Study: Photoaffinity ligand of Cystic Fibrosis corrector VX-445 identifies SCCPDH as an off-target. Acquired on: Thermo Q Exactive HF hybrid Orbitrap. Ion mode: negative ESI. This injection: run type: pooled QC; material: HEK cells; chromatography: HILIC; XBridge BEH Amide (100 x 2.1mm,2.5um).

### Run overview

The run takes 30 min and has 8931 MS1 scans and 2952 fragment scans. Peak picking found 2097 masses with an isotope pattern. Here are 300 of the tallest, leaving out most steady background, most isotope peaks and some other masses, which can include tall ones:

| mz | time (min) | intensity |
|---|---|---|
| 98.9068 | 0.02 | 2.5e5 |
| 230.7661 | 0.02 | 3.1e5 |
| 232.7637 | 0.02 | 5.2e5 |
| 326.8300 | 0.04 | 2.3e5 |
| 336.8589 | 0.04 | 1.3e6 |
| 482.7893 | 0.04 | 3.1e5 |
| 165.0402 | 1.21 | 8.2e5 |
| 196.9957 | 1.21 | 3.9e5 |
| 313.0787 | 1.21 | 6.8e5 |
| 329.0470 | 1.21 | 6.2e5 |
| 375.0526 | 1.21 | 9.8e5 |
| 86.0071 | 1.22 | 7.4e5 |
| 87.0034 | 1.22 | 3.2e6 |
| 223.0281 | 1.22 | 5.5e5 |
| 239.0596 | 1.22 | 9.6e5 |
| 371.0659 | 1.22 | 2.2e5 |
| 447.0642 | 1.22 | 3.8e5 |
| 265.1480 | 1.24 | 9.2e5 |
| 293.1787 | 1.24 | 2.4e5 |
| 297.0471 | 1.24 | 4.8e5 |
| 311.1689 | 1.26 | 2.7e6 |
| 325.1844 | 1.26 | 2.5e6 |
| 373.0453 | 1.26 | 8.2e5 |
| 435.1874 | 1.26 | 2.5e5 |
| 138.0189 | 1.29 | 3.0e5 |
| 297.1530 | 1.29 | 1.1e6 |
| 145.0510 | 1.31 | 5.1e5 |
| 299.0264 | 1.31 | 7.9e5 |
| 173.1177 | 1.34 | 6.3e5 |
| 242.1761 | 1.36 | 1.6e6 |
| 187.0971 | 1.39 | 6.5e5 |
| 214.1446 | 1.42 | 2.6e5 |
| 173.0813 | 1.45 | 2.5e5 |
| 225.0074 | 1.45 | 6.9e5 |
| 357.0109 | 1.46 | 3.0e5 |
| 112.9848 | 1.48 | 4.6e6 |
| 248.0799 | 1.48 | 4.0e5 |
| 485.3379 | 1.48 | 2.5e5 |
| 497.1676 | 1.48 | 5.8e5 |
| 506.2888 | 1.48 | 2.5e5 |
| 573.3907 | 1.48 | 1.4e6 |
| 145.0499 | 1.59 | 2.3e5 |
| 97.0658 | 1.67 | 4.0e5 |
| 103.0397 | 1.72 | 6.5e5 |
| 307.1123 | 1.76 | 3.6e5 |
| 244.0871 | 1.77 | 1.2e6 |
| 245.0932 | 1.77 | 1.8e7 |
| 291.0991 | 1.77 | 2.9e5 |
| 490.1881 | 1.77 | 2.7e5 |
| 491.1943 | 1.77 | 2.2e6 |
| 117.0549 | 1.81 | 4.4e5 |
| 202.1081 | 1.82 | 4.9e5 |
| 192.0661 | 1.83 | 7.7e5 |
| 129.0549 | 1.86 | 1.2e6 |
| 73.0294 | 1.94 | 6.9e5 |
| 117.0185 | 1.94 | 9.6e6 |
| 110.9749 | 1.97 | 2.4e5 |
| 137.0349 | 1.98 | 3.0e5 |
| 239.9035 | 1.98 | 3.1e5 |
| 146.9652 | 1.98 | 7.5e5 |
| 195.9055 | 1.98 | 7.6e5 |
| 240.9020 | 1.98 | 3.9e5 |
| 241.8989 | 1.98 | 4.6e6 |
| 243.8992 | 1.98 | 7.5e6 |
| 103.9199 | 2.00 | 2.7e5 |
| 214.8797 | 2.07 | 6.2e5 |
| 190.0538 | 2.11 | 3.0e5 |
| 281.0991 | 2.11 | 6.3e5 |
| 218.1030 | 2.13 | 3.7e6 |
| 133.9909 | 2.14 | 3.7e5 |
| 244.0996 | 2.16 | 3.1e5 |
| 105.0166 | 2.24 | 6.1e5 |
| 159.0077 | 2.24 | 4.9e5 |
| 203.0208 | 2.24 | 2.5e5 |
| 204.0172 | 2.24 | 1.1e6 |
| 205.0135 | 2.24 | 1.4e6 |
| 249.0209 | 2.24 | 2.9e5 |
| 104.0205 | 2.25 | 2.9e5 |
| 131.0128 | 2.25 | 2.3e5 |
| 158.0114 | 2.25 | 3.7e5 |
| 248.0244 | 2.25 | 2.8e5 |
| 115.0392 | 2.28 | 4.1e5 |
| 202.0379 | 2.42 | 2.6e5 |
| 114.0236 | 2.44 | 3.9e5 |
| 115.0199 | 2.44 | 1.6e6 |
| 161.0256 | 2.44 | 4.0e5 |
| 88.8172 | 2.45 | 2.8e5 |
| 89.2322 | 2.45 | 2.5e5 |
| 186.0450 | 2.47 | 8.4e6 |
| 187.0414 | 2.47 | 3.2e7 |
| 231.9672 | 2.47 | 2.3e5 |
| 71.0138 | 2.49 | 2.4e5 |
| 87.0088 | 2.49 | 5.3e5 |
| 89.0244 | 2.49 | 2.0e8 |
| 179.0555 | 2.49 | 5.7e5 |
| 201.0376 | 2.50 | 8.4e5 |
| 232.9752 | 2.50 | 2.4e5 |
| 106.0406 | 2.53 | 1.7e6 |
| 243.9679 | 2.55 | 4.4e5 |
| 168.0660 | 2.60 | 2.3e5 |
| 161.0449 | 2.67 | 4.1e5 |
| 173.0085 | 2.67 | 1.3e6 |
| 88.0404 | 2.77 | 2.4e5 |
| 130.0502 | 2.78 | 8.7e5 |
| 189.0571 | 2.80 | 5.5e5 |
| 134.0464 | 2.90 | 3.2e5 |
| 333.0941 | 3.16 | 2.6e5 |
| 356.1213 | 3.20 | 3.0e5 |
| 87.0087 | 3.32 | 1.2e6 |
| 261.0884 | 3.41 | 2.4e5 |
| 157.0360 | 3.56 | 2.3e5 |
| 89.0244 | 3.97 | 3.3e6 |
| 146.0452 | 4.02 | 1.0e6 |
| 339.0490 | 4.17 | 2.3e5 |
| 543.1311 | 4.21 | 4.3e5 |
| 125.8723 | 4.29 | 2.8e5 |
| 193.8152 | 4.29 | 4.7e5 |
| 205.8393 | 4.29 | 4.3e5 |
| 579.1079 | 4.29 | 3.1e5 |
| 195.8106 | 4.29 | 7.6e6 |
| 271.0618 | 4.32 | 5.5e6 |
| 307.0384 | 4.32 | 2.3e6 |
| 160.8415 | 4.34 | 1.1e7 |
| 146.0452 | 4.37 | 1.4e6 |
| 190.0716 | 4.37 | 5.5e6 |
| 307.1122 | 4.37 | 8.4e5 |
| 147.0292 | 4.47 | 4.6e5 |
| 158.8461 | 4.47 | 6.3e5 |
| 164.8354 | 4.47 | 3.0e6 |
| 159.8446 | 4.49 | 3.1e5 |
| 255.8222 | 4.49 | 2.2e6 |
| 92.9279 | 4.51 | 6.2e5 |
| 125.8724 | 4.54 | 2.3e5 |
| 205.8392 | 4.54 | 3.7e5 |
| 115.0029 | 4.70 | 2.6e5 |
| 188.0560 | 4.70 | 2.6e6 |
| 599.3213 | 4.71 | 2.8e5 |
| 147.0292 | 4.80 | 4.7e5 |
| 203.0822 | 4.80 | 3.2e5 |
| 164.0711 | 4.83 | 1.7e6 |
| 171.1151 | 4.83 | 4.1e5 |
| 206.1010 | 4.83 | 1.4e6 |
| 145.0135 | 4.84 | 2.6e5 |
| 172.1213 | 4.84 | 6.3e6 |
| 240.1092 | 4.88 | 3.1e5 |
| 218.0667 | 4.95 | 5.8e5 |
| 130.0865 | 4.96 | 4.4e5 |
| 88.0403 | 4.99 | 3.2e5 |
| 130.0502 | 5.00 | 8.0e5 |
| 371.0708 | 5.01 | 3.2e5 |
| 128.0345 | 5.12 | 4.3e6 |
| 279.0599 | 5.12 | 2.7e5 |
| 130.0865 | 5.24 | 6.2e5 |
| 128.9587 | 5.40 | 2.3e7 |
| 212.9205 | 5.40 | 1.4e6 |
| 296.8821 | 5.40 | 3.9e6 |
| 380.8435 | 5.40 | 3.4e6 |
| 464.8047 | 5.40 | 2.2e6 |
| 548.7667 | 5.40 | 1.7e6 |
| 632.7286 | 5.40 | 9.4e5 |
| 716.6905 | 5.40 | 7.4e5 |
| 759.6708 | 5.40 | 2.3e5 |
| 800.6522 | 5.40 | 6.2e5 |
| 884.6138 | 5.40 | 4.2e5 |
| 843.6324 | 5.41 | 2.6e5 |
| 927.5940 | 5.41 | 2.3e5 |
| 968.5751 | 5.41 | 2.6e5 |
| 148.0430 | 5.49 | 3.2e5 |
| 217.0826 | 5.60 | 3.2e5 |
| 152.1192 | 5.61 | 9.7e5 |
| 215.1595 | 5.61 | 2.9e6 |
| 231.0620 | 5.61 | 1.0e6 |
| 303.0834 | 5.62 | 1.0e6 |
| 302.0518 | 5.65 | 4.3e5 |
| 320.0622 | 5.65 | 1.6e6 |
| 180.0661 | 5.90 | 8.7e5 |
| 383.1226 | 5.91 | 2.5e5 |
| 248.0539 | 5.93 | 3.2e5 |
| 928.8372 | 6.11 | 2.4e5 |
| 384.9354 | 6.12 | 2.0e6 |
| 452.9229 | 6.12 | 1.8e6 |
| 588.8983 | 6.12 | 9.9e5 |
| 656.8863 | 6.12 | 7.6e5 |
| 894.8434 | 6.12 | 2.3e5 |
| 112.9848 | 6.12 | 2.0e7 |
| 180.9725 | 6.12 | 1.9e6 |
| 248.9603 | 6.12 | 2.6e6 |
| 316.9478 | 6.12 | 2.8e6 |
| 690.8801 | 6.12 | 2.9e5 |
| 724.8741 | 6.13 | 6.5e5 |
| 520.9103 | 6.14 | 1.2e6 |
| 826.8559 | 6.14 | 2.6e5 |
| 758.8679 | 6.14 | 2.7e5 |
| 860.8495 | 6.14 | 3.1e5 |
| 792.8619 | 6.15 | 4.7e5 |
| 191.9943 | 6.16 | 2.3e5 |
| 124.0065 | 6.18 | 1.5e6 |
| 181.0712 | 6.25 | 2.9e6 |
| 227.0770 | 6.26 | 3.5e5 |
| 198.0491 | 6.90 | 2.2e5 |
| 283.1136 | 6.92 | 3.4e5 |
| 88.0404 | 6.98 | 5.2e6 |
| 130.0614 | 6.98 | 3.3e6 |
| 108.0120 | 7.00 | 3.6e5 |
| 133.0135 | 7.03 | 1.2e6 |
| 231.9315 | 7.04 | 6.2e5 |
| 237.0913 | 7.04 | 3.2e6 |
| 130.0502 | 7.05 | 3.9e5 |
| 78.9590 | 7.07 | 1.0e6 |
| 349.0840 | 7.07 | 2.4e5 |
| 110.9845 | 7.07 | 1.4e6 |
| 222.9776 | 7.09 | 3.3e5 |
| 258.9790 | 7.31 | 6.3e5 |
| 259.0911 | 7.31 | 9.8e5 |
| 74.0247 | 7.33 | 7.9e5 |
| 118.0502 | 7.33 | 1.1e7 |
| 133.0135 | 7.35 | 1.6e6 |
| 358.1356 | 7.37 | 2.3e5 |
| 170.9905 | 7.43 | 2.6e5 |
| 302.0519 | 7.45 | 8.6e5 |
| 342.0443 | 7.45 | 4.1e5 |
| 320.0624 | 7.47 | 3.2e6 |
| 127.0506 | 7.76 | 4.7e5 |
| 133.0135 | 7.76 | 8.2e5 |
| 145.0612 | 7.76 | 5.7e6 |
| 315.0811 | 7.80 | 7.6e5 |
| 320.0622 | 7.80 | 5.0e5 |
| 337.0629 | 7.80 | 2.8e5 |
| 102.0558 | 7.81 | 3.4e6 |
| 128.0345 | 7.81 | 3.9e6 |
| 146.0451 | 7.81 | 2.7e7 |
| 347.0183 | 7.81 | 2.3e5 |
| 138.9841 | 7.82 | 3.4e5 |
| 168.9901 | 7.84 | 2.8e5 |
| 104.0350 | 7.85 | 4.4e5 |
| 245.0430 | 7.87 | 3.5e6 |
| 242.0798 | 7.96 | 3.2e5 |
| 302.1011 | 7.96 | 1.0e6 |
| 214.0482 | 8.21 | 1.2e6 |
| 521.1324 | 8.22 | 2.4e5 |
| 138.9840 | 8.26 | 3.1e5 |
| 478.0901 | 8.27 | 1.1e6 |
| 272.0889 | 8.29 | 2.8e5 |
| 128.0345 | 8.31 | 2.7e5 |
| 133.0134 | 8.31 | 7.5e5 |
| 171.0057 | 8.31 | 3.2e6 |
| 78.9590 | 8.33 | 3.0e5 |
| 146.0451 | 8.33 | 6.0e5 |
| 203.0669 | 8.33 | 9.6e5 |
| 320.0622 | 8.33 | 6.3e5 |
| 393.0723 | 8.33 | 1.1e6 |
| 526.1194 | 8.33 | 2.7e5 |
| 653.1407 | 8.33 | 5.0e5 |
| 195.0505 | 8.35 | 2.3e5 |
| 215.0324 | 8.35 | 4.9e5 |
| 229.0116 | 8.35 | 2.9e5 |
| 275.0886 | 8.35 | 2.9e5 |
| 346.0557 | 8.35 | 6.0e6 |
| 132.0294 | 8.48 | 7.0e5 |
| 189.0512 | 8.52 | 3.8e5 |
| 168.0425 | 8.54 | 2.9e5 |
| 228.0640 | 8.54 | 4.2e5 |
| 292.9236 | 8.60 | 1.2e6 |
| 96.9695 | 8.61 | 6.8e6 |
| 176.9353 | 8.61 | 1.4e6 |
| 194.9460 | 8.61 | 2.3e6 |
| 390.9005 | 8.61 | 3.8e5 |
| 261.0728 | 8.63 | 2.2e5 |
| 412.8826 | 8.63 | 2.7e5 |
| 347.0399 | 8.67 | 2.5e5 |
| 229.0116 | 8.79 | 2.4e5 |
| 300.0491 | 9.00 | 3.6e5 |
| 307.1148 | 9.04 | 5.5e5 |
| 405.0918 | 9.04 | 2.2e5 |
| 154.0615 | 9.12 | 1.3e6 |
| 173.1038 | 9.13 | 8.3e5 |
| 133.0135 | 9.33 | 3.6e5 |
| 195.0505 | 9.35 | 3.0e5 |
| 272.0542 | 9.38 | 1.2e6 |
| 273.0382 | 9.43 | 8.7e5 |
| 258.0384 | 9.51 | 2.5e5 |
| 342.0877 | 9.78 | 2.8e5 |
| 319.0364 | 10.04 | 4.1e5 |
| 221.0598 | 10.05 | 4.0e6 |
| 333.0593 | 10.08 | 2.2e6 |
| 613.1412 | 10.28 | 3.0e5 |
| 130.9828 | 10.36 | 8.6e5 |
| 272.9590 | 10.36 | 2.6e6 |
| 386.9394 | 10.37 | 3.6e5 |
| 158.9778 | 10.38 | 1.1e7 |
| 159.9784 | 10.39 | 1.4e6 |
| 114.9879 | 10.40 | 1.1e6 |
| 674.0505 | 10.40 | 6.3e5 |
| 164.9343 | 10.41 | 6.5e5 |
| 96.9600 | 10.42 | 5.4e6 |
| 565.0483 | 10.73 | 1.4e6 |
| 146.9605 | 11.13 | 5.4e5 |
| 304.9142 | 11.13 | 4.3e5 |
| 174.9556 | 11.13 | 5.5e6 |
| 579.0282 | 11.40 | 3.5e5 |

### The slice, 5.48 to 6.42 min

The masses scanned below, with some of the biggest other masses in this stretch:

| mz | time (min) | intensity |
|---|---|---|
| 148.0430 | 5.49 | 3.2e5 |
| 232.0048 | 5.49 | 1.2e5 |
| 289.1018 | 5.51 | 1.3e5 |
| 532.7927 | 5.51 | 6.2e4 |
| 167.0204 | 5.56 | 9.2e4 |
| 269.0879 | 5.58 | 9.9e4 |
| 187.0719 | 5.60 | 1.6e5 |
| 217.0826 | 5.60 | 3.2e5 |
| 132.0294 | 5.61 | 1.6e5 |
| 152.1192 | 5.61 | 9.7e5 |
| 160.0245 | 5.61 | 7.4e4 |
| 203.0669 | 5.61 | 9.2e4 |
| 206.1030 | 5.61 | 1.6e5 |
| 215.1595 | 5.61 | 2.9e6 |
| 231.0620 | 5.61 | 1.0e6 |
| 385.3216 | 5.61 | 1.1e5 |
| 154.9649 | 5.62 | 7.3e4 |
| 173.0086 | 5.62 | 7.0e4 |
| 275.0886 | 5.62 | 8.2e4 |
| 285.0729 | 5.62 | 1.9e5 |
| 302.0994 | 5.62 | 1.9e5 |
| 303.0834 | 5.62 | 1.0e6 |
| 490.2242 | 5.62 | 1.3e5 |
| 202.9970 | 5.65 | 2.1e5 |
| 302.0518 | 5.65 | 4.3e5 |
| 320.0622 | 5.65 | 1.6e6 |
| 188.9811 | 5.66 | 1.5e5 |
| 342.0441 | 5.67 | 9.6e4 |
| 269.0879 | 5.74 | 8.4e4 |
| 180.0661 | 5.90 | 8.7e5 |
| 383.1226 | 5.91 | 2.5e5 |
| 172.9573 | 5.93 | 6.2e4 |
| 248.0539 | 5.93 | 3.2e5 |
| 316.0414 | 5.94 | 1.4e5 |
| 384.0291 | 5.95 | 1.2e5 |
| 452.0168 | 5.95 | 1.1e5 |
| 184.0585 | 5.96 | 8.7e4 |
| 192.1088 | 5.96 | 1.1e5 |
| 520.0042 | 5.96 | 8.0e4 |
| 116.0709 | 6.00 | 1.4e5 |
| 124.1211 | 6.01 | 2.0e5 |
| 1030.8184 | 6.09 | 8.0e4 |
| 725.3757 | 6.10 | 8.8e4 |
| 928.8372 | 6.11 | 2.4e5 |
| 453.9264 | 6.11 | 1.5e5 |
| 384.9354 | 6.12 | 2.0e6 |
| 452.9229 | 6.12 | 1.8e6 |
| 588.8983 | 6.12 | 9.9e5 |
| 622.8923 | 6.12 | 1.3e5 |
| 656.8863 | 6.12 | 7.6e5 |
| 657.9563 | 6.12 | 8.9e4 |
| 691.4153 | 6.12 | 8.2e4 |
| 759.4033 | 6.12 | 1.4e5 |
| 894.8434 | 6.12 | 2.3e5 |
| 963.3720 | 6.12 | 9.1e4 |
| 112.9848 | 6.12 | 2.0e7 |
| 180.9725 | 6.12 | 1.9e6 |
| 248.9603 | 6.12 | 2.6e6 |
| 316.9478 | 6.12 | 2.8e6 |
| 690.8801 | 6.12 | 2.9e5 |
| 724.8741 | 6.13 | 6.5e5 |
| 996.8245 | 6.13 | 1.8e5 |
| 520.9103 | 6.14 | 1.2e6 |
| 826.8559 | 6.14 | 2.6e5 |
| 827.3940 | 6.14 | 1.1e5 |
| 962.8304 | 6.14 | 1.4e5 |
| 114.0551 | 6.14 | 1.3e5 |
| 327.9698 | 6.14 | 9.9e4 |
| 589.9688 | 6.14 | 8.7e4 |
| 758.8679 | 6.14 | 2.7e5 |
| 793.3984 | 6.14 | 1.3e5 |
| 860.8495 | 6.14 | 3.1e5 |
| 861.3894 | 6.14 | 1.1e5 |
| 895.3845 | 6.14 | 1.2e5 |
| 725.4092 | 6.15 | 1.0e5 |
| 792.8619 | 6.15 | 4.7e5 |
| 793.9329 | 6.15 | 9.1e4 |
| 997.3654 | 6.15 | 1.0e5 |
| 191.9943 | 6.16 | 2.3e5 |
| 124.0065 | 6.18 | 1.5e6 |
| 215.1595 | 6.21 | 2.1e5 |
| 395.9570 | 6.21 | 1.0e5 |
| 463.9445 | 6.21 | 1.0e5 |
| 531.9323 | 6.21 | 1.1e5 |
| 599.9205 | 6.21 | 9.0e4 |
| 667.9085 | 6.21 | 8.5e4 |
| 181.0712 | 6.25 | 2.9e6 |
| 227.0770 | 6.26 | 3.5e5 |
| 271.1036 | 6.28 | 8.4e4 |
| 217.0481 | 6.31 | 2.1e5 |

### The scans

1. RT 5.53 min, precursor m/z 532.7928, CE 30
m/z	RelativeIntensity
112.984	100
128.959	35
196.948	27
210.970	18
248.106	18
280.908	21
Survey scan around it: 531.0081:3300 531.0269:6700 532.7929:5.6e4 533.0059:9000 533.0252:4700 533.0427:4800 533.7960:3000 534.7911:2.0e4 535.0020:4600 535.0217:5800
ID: Reads as inorganic or metal-containing ion. (p = 0.80)

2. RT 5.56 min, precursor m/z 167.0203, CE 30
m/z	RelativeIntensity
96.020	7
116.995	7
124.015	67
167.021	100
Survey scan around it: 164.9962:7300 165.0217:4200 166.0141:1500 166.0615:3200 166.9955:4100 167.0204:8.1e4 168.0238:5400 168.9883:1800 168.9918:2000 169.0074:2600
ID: Tentatively Uric acid, O=c1[nH]c(=O)c2[nH]c(O)nc2[nH]1 or a related isomer (C5H4N4O3, [M-H]-). (p = 0.57).
Candidates for C5H4N4O3 [M-H]-, with the chance of each: Uric acid, O=c1[nH]c(=O)c2[nH]c(O)nc2[nH]1, p=44% | 3-hydroxy-7H-purine-2,6-dione, O=c1[nH]c(=O)n(O)c2nc[nH]c12, p=7% | none of these, p=49%
Assigned peaks: m/z 167.021 C5H3N4O3- precursor | m/z 124.015 C4H2N3O2- loss of HNCO | m/z 96.020 C3H2N3O- loss of C2HNO2

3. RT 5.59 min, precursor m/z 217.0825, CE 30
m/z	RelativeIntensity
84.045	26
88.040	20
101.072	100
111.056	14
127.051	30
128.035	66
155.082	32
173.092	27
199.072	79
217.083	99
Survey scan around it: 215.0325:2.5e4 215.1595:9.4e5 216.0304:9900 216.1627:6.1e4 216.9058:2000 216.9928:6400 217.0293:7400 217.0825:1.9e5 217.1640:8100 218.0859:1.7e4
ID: [M-H]- of C8H14N2O5; best candidate, uncertain: N-lactoylglutamine, CC(O)C(=O)NC(CCC(N)=O)C(=O)O. (p = 0.69). Class: Carboxylic acids and derivatives.
Candidates for C8H14N2O5 [M-H]-, with the chance of each: N-lactoylglutamine, CC(O)C(=O)NC(CCC(N)=O)C(=O)O, p=69% | none of these, p=31%
Assigned peaks: m/z 217.083 C8H13N2O5- precursor | m/z 199.072 C8H11N2O4- loss of H2O | m/z 173.092 C7H13N2O3- loss of CO2 | m/z 155.082 C7H11N2O2- loss of CH2O3 | m/z 128.035 C5H6NO3- loss of C3H7NO2 | m/z 127.051 C5H7N2O2- loss of C3H6O3 | m/z 111.056 C5H7N2O- | m/z 101.072 C4H9N2O- | m/z 88.040 C3H6NO2- | m/z 84.045 C4H6NO-

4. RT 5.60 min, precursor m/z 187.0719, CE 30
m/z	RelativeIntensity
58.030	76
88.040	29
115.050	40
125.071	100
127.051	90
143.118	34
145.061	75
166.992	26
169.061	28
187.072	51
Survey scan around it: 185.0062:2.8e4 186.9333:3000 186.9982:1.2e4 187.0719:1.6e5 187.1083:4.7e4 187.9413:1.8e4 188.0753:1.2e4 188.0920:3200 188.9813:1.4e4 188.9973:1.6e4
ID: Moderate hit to Aceglutamide, CC(=O)NC(CCC(N)=O)C(=O)O; C7H12N2O4 as [M-H]-. The formula is firmer than the structure. (Organic acids and derivatives > Carboxylic acids and derivatives).
Assigned peaks: m/z 187.072 C7H11N2O4- precursor | m/z 169.061 C7H9N2O3- loss of H2O | m/z 145.061 C5H9N2O3- loss of C2H2O | m/z 127.051 C5H7N2O2- loss of C2H4O2 | m/z 125.071 C6H9N2O- loss of CH2O3 | m/z 58.030 C2H4NO-

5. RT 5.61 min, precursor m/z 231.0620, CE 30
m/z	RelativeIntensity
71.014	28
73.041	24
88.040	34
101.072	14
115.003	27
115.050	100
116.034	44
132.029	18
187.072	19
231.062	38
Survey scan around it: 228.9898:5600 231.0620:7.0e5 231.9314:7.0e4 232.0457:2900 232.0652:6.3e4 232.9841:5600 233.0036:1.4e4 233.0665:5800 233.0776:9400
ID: The ion is C8H11N2O6-. (p = 0.98). Class: Carboxylic acids and derivatives.
Assigned peaks: m/z 231.062 C8H11N2O6- precursor | m/z 187.072 C7H11N2O4- loss of CO2 | m/z 132.029 C4H6NO4- loss of C4H5NO2 | m/z 116.034 C4H6NO3- | m/z 115.050 C4H7N2O2- | m/z 115.003 C4H3O4- | m/z 101.072 C4H9N2O- | m/z 88.040 C3H6NO2- | m/z 73.041 C2H5N2O- | m/z 71.014 C3H3O2-

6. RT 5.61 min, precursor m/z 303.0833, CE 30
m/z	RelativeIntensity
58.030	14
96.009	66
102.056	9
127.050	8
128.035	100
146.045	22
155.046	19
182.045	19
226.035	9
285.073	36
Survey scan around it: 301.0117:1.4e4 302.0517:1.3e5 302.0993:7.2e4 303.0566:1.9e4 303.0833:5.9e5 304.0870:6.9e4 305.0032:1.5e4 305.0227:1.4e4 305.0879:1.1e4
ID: Level 2: spaglumic acid | C11H16N2O8 | [M-H]- | C(=O)(O)CCC(NC(=O)C(CC(=O)O)NC(C)=O)C(=O)O. (Organic acids and derivatives / Carboxylic acids and derivatives).
Assigned peaks: m/z 285.073 C11H13N2O7- loss of H2O | m/z 226.035 C9H8NO6- loss of C2H7NO2 | m/z 182.045 C8H8NO4- | m/z 155.046 C6H7N2O3- | m/z 146.045 C5H8NO4- (*NC(CCC(=O)O)C(=O)O) | m/z 128.035 C5H6NO3- (*C(CC(=O)O)NC(C)=O) | m/z 102.056 C4H8NO2- | m/z 96.009 C4H2NO2- | m/z 58.030 C2H4NO-

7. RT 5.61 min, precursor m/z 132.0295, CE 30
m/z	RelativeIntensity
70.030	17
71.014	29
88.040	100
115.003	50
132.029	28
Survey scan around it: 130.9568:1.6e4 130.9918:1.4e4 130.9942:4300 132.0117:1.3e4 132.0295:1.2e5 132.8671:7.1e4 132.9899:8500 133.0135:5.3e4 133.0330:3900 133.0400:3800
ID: Comes out with scan 5, which has this ion among its fragments, so it may be a piece formed before the scan. Going by this scan only: [M-H]- of C4H7NO4; probably Aspartic acid, NC(CC(=O)O)C(=O)O or a near isomer. (p = 0.82). Class: Carboxylic acids and derivatives.
Candidates for C4H7NO4 [M-H]-, with the chance of each: Aspartic acid, NC(CC(=O)O)C(=O)O, p=27% | none of these, p=73%
Assigned peaks: m/z 132.029 C4H6NO4- precursor | m/z 115.003 C4H3O4- loss of NH3 | m/z 88.040 C3H6NO2- loss of CO2 | m/z 71.014 C3H3O2- loss of CH3NO2 | m/z 70.030 C3H4NO- loss of CH2O3

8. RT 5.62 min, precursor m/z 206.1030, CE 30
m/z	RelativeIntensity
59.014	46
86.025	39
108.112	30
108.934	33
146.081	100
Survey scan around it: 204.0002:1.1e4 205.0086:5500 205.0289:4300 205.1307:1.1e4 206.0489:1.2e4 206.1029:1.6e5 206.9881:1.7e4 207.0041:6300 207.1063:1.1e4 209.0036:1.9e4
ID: The ion is C8H16NO5-. (p = 0.95).
Assigned peaks: m/z 146.081 C6H12NO3- loss of C2H4O2 | m/z 86.025 C3H4NO2- | m/z 59.014 C2H3O2-

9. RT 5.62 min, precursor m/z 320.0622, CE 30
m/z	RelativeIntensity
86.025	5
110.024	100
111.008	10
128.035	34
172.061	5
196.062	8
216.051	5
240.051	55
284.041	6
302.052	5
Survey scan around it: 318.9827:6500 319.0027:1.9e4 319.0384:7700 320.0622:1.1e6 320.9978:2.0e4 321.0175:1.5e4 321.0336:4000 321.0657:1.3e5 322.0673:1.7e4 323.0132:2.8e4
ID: C11H14NO10-; most likely C11H15NO10 as [M-H]-. No structure assigned. (p = 1.00). Class: Carboxylic acids and derivatives.
Candidates for C11H15NO10 [M-H]-, with the chance of each: O=C(O)CCC(NC(=O)CC(O)(CC(=O)O)C(=O)O)C(=O)O, p=47% | O=C(O)CCC(NC(=O)C(O)(CC(=O)O)CC(=O)O)C(=O)O, p=30% | none of these, p=23%
Assigned peaks: m/z 302.052 C11H12NO9- loss of H2O | m/z 284.041 C11H10NO8- loss of 2 H2O | m/z 240.051 C10H10NO6- loss of CH4O4 | m/z 216.051 C8H10NO6- | m/z 196.062 C9H10NO4- | m/z 172.061 C7H10NO4- | m/z 128.035 C5H6NO3- | m/z 111.008 C5H3O3- | m/z 110.024 C5H4NO2- | m/z 86.025 C3H4NO2-

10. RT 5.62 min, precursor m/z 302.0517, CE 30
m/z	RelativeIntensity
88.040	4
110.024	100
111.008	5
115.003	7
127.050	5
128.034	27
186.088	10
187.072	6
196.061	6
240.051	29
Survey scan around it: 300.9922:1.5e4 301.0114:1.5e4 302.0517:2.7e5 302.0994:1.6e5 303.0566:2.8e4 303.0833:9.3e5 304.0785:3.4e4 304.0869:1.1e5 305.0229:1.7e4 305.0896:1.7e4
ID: Appears at about the same time as scan 9, and the two masses fit one molecule, C11H15NO10, as [M-H]- there and [M-H-H2O]- here. So this ion is probably C11H12NO9-.
Candidates for C11H13NO9 [M-H]-, with the chance of each: O=C(O)CCC(C(=O)O)N1C(=O)CC(O)(CC(=O)O)C1=O, p=12% | O=C(O)C=C(CC(=O)NC(CCC(=O)O)C(=O)O)C(=O)O (in silico), p=11% | none of these, p=77%
Assigned peaks: m/z 240.051 C10H10NO6- loss of CH2O3 | m/z 196.061 C9H10NO4- | m/z 128.034 C5H6NO3- | m/z 115.003 C4H3O4- | m/z 111.008 C5H3O3- | m/z 110.024 C5H4NO2-

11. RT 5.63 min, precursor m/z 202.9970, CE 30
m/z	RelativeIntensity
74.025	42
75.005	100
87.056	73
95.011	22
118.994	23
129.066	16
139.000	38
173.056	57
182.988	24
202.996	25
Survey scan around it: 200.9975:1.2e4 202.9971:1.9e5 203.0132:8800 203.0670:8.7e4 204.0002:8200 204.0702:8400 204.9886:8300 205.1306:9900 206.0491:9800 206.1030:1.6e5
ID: C5H3F4O4-; most likely C5H4F4O4 as [M-H]-. No structure assigned. (p = 0.98).
Candidates for C5H4F4O4 [M-H]-, with the chance of each: 2,2,4,4-tetrafluoropentanedioic acid, O=C(O)C(F)(F)CC(F)(F)C(=O)O, p=31% | 2,2,3,3-tetrafluoropentanedioic acid, O=C(O)CC(F)(F)C(F)(F)C(=O)O, p=21% | 2,2,3,4-tetrafluoropentanedioic acid, O=C(O)C(F)C(F)C(F)(F)C(=O)O, p=7% | none of these, p=41%
Assigned peaks: m/z 202.996 C5H3F4O4- precursor | m/z 139.000 C4H2F3O2- loss of CHFO2 | m/z 118.994 C4HF2O2- loss of CH2F2O2 | m/z 95.011 C3H2F3- | m/z 75.005 C3HF2-

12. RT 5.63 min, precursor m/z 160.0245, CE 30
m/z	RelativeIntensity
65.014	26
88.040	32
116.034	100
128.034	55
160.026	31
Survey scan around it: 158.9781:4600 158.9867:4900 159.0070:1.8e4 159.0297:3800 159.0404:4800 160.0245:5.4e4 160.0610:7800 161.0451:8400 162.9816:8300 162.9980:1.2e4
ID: The ion is C5H6NO5-. (p = 0.99). Class: Carboxylic acids and derivatives.
Assigned peaks: m/z 160.026 C5H6NO5- precursor | m/z 116.034 C4H6NO3- loss of CO2 | m/z 88.040 C3H6NO2- loss of C2O3

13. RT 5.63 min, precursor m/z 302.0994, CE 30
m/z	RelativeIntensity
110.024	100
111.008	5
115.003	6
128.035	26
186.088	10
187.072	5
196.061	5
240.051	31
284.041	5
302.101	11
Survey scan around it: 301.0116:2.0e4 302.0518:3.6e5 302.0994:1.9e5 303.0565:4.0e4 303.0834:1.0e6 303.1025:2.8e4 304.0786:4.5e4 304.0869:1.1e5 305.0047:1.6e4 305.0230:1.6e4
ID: Candidate ion formulas, none certain: C11H16N3O7- 0.72. The first would be C11H17N3O7 as [M-H]-. Assuming C11H16N3O7-: fragment formulas: 240.051 C10H10NO6-, 196.061 C9H10NO4-, 187.072 C7H11N2O4-, 186.088 C7H12N3O3-, 128.035 C5H6NO3-, 115.003 C4H3O4-, 111.008 C5H3O3-, 110.024 C5H4NO2-. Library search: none. The spectrum may be mixed.

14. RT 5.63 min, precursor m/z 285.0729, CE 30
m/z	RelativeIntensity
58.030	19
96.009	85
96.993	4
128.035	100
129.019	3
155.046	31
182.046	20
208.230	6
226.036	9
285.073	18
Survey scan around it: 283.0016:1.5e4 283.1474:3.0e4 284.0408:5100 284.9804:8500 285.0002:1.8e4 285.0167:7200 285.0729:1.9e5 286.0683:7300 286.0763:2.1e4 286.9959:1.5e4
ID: Appears at about the same time as scan 6, and the two masses fit one molecule, C11H16N2O8, as [M-H]- there and [M-H-H2O]- here. The ion is then C11H13N2O7-.
Assigned peaks: m/z 285.073 C11H13N2O7- precursor | m/z 226.036 C9H8NO6- loss of C2H5NO | m/z 182.046 C8H8NO4- | m/z 155.046 C6H7N2O3- | m/z 128.035 C5H6NO3- | m/z 96.009 C4H2NO2- | m/z 58.030 C2H4NO-

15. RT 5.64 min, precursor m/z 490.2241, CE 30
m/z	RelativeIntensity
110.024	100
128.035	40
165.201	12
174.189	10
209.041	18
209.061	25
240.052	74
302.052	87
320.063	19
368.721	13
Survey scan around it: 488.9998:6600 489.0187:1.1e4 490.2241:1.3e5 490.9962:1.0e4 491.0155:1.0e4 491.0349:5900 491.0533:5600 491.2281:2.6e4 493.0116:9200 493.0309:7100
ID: Candidate ion formulas, none certain: C22H36NO11- 0.34. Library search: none.

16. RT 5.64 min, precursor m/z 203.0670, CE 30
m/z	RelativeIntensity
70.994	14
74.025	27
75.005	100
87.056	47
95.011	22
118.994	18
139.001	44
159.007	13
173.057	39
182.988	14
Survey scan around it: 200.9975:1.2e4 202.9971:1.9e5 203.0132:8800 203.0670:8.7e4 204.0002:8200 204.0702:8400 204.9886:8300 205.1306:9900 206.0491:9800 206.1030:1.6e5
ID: The ion is C7H11N2O5-. Some main peaks are unassigned, so the spectrum may be mixed. The spectrum may be mixed.

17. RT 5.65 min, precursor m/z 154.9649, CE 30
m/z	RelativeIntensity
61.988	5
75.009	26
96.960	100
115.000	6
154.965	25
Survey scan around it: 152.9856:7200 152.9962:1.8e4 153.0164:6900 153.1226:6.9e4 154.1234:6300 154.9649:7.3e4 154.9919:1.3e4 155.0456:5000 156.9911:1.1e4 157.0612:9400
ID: [M-H]- of C2H4O6S, probably 2-(sulfooxy)acetic acid, O=C(O)COS(=O)(=O)O. (p = 0.79). Class: Organic sulfuric acids and derivatives.
Candidates for C2H4O6S [M-H]-, with the chance of each: 2-(sulfooxy)acetic acid, O=C(O)COS(=O)(=O)O, p=79% | none of these, p=21%
Assigned peaks: m/z 154.965 C2H3O6S- precursor | m/z 96.960 HO4S- hydrogen sulfate | m/z 75.009 C2H3O3- loss of SO3

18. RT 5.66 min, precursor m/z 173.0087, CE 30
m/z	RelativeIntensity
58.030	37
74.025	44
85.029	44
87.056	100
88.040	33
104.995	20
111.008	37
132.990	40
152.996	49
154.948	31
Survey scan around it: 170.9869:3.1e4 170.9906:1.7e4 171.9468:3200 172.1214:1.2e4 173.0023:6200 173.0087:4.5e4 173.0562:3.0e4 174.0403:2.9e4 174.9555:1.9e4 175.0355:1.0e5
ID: The ion is C6H5O6-. Some main peaks are unassigned, so the spectrum may be mixed.

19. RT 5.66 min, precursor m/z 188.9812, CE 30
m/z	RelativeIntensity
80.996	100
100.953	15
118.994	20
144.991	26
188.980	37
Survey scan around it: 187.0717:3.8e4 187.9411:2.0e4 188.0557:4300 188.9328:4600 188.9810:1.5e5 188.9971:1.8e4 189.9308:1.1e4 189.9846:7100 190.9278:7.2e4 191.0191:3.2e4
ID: [M-H]- of C4H2F4O4; best candidate, uncertain: 2,2,3,3-tetrafluorobutanedioic acid, O=C(O)C(F)(F)C(F)(F)C(=O)O. (p = 0.66).
Candidates for C4H2F4O4 [M-H]-, with the chance of each: 2,2,3,3-tetrafluorobutanedioic acid, O=C(O)C(F)(F)C(F)(F)C(=O)O, p=66% | none of these, p=34%
Assigned peaks: m/z 188.980 C4HF4O4- precursor | m/z 144.991 C3HF4O2- loss of CO2 | m/z 118.994 C4HF2O2- loss of F2O2 | m/z 80.996 C2F3-

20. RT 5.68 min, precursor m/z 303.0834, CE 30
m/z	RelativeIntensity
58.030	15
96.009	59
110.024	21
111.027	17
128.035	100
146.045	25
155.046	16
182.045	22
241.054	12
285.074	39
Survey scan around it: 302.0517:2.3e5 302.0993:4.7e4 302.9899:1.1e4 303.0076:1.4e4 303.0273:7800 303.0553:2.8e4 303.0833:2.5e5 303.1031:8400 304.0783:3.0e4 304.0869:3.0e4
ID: spaglumic acid, C11H16N2O8, [M-H]-, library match (level 2). SMILES CC(=O)NC(CC(=O)O)C(=O)NC(CCC(=O)O)C(=O)O. Belongs to Organic acids and derivatives / Carboxylic acids and derivatives.
Assigned peaks: m/z 285.074 C11H13N2O7- loss of H2O | m/z 182.045 C8H8NO4- | m/z 155.046 C6H7N2O3- | m/z 146.045 C5H8NO4- (*NC(CCC(=O)O)C(=O)O) | m/z 128.035 C5H6NO3- (*C(CC(=O)O)NC(C)=O) | m/z 96.009 C4H2NO2- | m/z 58.030 C2H4NO-

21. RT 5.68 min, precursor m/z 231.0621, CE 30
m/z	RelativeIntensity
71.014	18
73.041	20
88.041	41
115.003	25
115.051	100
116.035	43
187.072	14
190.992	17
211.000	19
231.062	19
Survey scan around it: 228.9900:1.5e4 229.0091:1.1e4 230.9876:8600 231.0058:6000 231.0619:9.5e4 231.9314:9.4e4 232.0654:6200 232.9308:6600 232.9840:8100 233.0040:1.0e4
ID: The ion is C8H11N2O6-. (p = 1.00). Class: Carboxylic acids and derivatives.
Assigned peaks: m/z 231.062 C8H11N2O6- precursor | m/z 187.072 C7H11N2O4- loss of CO2 | m/z 116.035 C4H6NO3- | m/z 115.051 C4H7N2O2- | m/z 115.003 C4H3O4- | m/z 88.041 C3H6NO2- | m/z 73.041 C2H5N2O- | m/z 71.014 C3H3O2-

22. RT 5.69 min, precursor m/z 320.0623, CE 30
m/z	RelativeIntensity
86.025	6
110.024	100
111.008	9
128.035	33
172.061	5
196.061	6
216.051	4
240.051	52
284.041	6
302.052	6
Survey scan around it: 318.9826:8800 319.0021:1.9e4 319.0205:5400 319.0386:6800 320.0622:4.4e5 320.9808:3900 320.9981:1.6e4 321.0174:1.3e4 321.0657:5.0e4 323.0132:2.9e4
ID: C11H14NO10-; most likely C11H15NO10 as [M-H]-. No structure assigned. (p = 1.00). Class: Carboxylic acids and derivatives.
Candidates for C11H15NO10 [M-H]-, with the chance of each: O=C(O)CCC(NC(=O)CC(O)(CC(=O)O)C(=O)O)C(=O)O, p=47% | O=C(O)CCC(NC(=O)C(O)(CC(=O)O)CC(=O)O)C(=O)O, p=30% | none of these, p=23%
Assigned peaks: m/z 302.052 C11H12NO9- loss of H2O | m/z 284.041 C11H10NO8- loss of 2 H2O | m/z 240.051 C10H10NO6- loss of CH4O4 | m/z 216.051 C8H10NO6- | m/z 196.061 C9H10NO4- | m/z 172.061 C7H10NO4- | m/z 128.035 C5H6NO3- | m/z 111.008 C5H3O3- | m/z 110.024 C5H4NO2- | m/z 86.025 C3H4NO2-

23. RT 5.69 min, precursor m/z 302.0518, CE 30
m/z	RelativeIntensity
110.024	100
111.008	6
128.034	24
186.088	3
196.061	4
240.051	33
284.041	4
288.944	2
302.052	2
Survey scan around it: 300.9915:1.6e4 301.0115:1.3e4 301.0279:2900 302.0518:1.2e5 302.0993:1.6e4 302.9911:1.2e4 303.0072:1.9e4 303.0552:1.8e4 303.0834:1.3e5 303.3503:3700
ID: Elutes with scan 9, and together they fit one molecule, C11H15NO10, as [M-H]- there and [M-H-H2O]- here. So this ion is probably C11H12NO9-.
Candidates for C11H13NO9 [M-H]-, with the chance of each: O=C(O)CCC(C(=O)O)N1C(=O)CC(O)(CC(=O)O)C1=O, p=12% | O=C(O)C=C(CC(=O)NC(CCC(=O)O)C(=O)O)C(=O)O (in silico), p=11% | none of these, p=77%
Assigned peaks: m/z 302.052 C11H12NO9- precursor | m/z 284.041 C11H10NO8- loss of H2O | m/z 240.051 C10H10NO6- loss of CH2O3 | m/z 128.034 C5H6NO3- | m/z 111.008 C5H3O3- | m/z 110.024 C5H4NO2-

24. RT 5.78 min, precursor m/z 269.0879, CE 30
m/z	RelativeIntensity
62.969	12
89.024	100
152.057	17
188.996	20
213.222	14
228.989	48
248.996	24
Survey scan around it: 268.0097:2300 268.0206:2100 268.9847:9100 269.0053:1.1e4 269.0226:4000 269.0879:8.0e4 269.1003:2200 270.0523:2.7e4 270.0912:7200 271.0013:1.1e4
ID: Ion formula probably C9H17O9-.

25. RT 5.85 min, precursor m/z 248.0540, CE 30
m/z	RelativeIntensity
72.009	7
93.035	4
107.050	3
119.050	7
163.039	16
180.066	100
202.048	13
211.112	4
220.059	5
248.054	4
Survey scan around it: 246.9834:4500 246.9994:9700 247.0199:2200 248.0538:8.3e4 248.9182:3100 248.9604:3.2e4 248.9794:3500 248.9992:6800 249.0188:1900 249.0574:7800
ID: The ion is C10H11NNaO5-. (p = 0.97). Class: Carboxylic acids and derivatives. This ion alone may not settle the call.
Assigned peaks: m/z 248.054 C10H11NNaO5- precursor | m/z 220.059 C9H11NNaO4- loss of CO | m/z 202.048 C9H9NNaO3- loss of CH2O2 | m/z 180.066 C9H10NO3- loss of CHNaO2 | m/z 163.039 C9H7O3- loss of CH4NNaO2 | m/z 119.050 C8H7O- | m/z 93.035 C6H5O- | m/z 72.009 C2H2NO2-

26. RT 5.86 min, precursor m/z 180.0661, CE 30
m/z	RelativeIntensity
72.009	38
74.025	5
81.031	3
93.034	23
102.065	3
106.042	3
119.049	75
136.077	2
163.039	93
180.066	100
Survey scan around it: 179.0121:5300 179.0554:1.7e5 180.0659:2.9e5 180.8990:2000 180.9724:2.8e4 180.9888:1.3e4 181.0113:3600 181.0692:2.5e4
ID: [M-H]-, C9H11NO3, NC(Cc1ccc(O)cc1)C(=O)O, Tyrosine [level 2]. Compound class: Carboxylic acids and derivatives.
Assigned peaks: m/z 180.066 C9H10NO3- precursor | m/z 163.039 C9H7O3- loss of NH3 | m/z 136.077 C8H10NO- loss of CO2 | m/z 119.049 C8H7O- loss of CH3NO2 | m/z 93.034 C6H5O- (*c1ccc(O)cc1) | m/z 74.025 C2H4NO2- glycinate | m/z 72.009 C2H2NO2-

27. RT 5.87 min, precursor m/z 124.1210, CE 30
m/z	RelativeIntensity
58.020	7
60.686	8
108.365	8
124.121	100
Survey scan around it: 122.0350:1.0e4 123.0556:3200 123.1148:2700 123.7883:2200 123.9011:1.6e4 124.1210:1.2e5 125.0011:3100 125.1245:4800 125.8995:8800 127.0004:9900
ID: Reads as inorganic or metal-containing ion. A better scan would help confirm this. (p = 0.78)

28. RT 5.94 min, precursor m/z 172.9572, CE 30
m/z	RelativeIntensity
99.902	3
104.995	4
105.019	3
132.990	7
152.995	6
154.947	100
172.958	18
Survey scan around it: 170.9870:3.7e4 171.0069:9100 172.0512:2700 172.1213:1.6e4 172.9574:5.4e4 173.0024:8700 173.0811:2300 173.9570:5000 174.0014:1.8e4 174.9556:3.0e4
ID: Reads as inorganic or metal-containing ion. A better scan would help confirm this. (p = 0.78)

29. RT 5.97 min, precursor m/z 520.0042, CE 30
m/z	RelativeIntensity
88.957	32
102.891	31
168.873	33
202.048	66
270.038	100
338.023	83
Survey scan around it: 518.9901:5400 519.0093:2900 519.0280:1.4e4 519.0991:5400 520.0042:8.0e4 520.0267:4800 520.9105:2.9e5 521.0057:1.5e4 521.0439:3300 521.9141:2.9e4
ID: Ion formula probably C11H17N5O13P3-. (p = 0.70)

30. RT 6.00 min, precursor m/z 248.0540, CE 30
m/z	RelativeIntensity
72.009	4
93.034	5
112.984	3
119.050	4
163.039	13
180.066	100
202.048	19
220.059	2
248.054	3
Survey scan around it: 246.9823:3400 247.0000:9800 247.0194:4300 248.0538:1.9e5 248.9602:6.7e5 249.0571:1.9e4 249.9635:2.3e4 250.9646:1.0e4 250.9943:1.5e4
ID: Appears at about the same time as scan 26, and the two masses fit one molecule, C9H11NO3, as [M-H]- there and [M-H+HCOONa]- here. So this ion is probably C10H11NNaO5-.
Assigned peaks: m/z 248.054 C10H11NNaO5- precursor | m/z 202.048 C9H9NNaO3- loss of CH2O2 | m/z 180.066 C9H10NO3- loss of CHNaO2 | m/z 163.039 C9H7O3- loss of CH4NNaO2 | m/z 119.050 C8H7O- | m/z 93.034 C6H5O- | m/z 72.009 C2H2NO2-

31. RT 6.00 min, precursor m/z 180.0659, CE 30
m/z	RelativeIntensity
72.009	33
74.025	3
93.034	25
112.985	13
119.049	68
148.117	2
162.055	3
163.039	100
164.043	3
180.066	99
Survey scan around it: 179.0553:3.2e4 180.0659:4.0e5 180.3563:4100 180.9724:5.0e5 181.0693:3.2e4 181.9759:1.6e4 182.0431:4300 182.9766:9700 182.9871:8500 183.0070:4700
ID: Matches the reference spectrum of Tyrosine. Formula C9H11NO3, ion [M-H]-, structure NC(Cc1ccc(O)cc1)C(=O)O. Class: Carboxylic acids and derivatives.
Assigned peaks: m/z 180.066 C9H10NO3- precursor | m/z 163.039 C9H7O3- loss of NH3 | m/z 162.055 C9H8NO2- loss of H2O | m/z 119.049 C8H7O- loss of CH3NO2 | m/z 93.034 C6H5O- (*c1ccc(O)cc1) | m/z 74.025 C2H4NO2- glycinate | m/z 72.009 C2H2NO2-

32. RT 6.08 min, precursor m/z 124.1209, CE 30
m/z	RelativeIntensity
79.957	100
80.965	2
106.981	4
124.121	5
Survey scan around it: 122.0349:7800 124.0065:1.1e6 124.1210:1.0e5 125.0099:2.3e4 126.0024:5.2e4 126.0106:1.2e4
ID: Reads as inorganic or metal-containing ion. (p = 0.80) The spectrum may be mixed.

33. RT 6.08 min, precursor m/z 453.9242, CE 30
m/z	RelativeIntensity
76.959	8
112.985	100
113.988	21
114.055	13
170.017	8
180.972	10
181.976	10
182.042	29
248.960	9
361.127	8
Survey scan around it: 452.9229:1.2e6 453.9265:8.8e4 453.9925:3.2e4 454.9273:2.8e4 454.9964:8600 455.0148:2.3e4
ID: Reads as inorganic or metal-containing ion. (p = 0.80)

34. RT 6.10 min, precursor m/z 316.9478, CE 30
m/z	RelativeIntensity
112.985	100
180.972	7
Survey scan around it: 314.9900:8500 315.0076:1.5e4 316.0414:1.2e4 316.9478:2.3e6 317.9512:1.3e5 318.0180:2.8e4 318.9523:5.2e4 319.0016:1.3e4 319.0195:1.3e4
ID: Reads as salt cluster ion (C5HO6F6Na2-). (p = 0.95)

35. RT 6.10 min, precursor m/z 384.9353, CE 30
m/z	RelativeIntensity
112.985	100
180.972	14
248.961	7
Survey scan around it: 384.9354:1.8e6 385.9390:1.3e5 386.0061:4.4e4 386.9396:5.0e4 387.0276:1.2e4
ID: Reads as salt cluster ion (C6O6F9Na2-). (p = 0.96)

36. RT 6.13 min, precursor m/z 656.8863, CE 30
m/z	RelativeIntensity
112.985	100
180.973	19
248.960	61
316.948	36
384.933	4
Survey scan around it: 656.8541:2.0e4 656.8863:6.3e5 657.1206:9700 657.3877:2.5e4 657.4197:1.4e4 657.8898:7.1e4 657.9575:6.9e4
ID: Reads as inorganic or metal-containing ion. (p = 0.80)

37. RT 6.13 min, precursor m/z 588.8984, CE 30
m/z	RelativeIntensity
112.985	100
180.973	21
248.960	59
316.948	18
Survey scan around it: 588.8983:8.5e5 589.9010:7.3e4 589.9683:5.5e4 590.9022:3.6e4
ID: Reads as inorganic or metal-containing ion. (p = 0.80)

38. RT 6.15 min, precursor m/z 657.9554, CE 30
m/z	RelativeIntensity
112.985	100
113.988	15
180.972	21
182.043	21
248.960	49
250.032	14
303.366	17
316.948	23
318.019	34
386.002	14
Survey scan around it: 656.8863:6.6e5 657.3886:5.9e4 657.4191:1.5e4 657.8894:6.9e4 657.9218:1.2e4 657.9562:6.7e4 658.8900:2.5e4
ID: Reads as salt cluster ion (C13H16NO18Na8-). (p = 0.69) The spectrum may be mixed.

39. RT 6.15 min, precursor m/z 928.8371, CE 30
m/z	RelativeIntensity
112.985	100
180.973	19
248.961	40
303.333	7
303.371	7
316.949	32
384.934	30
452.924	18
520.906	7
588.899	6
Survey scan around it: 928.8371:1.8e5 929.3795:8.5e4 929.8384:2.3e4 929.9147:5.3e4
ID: Reads as salt cluster ion (C14H10O24F6Na11-). (p = 0.85)

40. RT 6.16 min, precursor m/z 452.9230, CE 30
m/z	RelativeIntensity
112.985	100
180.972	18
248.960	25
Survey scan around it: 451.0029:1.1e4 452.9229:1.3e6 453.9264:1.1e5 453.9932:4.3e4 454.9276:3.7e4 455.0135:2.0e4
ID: Reads as inorganic or metal-containing ion. (p = 0.80)

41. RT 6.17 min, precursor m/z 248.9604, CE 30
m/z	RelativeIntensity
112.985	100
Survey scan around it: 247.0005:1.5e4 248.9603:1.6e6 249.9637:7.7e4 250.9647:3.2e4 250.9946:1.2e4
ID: Reads as salt cluster ion (C4O4F6Na-). (p = 0.97)

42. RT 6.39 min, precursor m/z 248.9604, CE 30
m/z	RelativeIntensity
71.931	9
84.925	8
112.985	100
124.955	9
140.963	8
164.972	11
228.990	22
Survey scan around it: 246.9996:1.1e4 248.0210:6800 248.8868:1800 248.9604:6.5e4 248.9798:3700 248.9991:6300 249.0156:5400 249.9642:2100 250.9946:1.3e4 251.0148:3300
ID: Reads as inorganic or metal-containing ion. (p = 0.65)

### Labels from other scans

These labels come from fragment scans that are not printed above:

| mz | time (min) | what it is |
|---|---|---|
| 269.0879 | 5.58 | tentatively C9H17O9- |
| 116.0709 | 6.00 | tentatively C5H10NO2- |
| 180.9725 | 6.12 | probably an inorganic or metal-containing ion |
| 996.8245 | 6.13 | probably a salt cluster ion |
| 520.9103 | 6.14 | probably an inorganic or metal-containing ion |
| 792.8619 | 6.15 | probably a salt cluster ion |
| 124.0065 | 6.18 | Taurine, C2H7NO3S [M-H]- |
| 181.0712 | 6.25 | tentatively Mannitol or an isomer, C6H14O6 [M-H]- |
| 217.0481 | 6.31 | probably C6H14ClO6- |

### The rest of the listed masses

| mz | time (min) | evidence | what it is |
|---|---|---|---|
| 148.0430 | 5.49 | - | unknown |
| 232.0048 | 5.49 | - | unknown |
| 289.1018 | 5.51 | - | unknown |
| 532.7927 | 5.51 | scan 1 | probably an inorganic or metal-containing ion |
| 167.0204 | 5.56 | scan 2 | tentatively Uric acid or an isomer, C5H4N4O3 [M-H]- |
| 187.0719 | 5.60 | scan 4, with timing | tentatively Aceglutamide or an isomer, C7H12N2O4 [M-H]-, though it may just be an in-source fragment of the molecule that gives 231.0620 (C8H11N2O6-) |
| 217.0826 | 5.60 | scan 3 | tentatively N-lactoylglutamine, C8H14N2O5 [M-H]- |
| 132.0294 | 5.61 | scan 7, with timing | likely Aspartic acid or an isomer, C4H7NO4 [M-H]-, though it may just be an in-source fragment of the molecule that gives 231.0620 (C8H11N2O6-) |
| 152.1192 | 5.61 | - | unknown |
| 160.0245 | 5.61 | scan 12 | C5H6NO5- |
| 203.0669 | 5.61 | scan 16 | probably C7H11N2O5- (the spectrum may be mixed) |
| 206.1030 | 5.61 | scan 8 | C8H16NO5- |
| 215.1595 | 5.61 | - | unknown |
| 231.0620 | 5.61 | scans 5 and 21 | C8H11N2O6- |
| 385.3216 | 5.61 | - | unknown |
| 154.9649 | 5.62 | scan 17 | likely 2-(sulfooxy)acetic acid, C2H4O6S [M-H]- |
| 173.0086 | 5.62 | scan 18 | probably C6H5O6- (the spectrum may be mixed) |
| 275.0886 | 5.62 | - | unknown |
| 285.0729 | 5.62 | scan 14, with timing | probably [M-H-H2O]- of the molecule that gives 303.0834 (putatively spaglumic acid) |
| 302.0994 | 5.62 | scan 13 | unknown |
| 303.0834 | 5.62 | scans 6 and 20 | putatively spaglumic acid, C11H16N2O8 [M-H]- |
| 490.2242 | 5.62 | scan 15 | unknown |
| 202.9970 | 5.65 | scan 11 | probably C5H4F4O4 [M-H]- |
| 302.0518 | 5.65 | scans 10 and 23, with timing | probably [M-H-H2O]- of the molecule that gives 320.0622 (C11H15NO10) |
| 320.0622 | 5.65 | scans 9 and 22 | probably C11H15NO10 [M-H]- |
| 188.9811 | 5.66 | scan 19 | tentatively 2,2,3,3-tetrafluorobutanedioic acid, C4H2F4O4 [M-H]- |
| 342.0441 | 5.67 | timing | probably [M+Na-2H]- of the molecule that gives 320.0622 (C11H15NO10) |
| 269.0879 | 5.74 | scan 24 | tentatively C9H17O9- |
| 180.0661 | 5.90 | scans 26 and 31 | putatively Tyrosine, C9H11NO3 [M-H]- |
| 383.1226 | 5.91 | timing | probably [2M+Na-2H]- of the molecule that gives 180.0661 (putatively Tyrosine) |
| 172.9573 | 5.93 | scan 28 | probably an inorganic or metal-containing ion |
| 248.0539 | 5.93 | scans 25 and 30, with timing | probably [M-H+HCOONa]- of the molecule that gives 180.0661 (putatively Tyrosine) |
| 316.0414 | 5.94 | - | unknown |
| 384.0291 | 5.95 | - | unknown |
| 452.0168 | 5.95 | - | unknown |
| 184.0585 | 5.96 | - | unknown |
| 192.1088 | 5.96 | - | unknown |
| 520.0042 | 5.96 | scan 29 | tentatively C11H17N5O13P3- |
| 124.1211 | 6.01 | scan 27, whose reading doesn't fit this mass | unknown |
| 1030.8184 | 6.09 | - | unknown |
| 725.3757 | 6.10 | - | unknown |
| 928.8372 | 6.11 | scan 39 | probably a salt cluster ion |
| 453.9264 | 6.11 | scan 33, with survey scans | probably an isotope peak of 452.9229 |
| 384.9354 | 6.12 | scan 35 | probably a salt cluster ion |
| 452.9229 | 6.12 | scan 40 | probably an inorganic or metal-containing ion |
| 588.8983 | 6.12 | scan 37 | probably an inorganic or metal-containing ion |
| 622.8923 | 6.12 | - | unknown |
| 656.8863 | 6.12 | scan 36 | probably an inorganic or metal-containing ion |
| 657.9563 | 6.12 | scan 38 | probably a salt cluster ion |
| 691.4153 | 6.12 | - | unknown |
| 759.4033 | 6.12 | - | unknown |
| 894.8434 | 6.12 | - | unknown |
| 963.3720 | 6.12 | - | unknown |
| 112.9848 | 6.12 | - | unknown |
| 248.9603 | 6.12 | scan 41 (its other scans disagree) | probably a salt cluster ion |
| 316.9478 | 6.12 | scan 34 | probably a salt cluster ion |
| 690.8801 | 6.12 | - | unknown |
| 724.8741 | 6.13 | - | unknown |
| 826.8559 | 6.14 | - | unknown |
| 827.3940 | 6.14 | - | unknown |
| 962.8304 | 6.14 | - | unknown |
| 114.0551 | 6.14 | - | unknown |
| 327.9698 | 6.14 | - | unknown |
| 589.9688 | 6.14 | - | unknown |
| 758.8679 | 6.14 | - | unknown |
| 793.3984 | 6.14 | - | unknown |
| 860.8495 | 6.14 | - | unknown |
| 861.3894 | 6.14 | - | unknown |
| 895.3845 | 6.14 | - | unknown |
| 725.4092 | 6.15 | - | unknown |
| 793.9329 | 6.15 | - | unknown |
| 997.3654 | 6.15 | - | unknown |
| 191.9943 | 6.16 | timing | probably [M-H+HCOONa]- of the molecule that gives 124.0065 (Taurine) |
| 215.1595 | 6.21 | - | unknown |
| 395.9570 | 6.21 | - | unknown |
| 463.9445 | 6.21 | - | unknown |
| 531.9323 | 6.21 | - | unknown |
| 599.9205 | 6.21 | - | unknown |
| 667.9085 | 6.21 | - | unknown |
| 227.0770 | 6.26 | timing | probably [M+HCOO]- of the molecule that gives 181.0712 (tentatively Mannitol or an isomer) |
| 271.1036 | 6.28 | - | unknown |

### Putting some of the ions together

- At 5.62 min, 2 masses probably come from one molecule, putatively spaglumic acid (C11H16N2O8): 303.0834 [M-H]- and 285.0729 [M-H-H2O]-.
- At 5.65 min, 3 masses probably come from one molecule, C11H15NO10: 320.0622 [M-H]-, 342.0441 [M+Na-2H]- and 302.0518 [M-H-H2O]-.
- At 5.90 min, 3 masses probably come from one molecule, putatively Tyrosine (C9H11NO3): 180.0661 [M-H]-, 248.0539 [M-H+HCOONa]- and 383.1226 [2M+Na-2H]-.
- At 6.18 min, 2 masses probably come from one molecule, Taurine (C2H7NO3S): 124.0065 [M-H]- and 191.9943 [M-H+HCOONa]-.
- At 6.25 min, 2 masses probably come from one molecule, tentatively Mannitol or an isomer (C6H14O6): 181.0712 [M-H]- and 227.0770 [M+HCOO]-.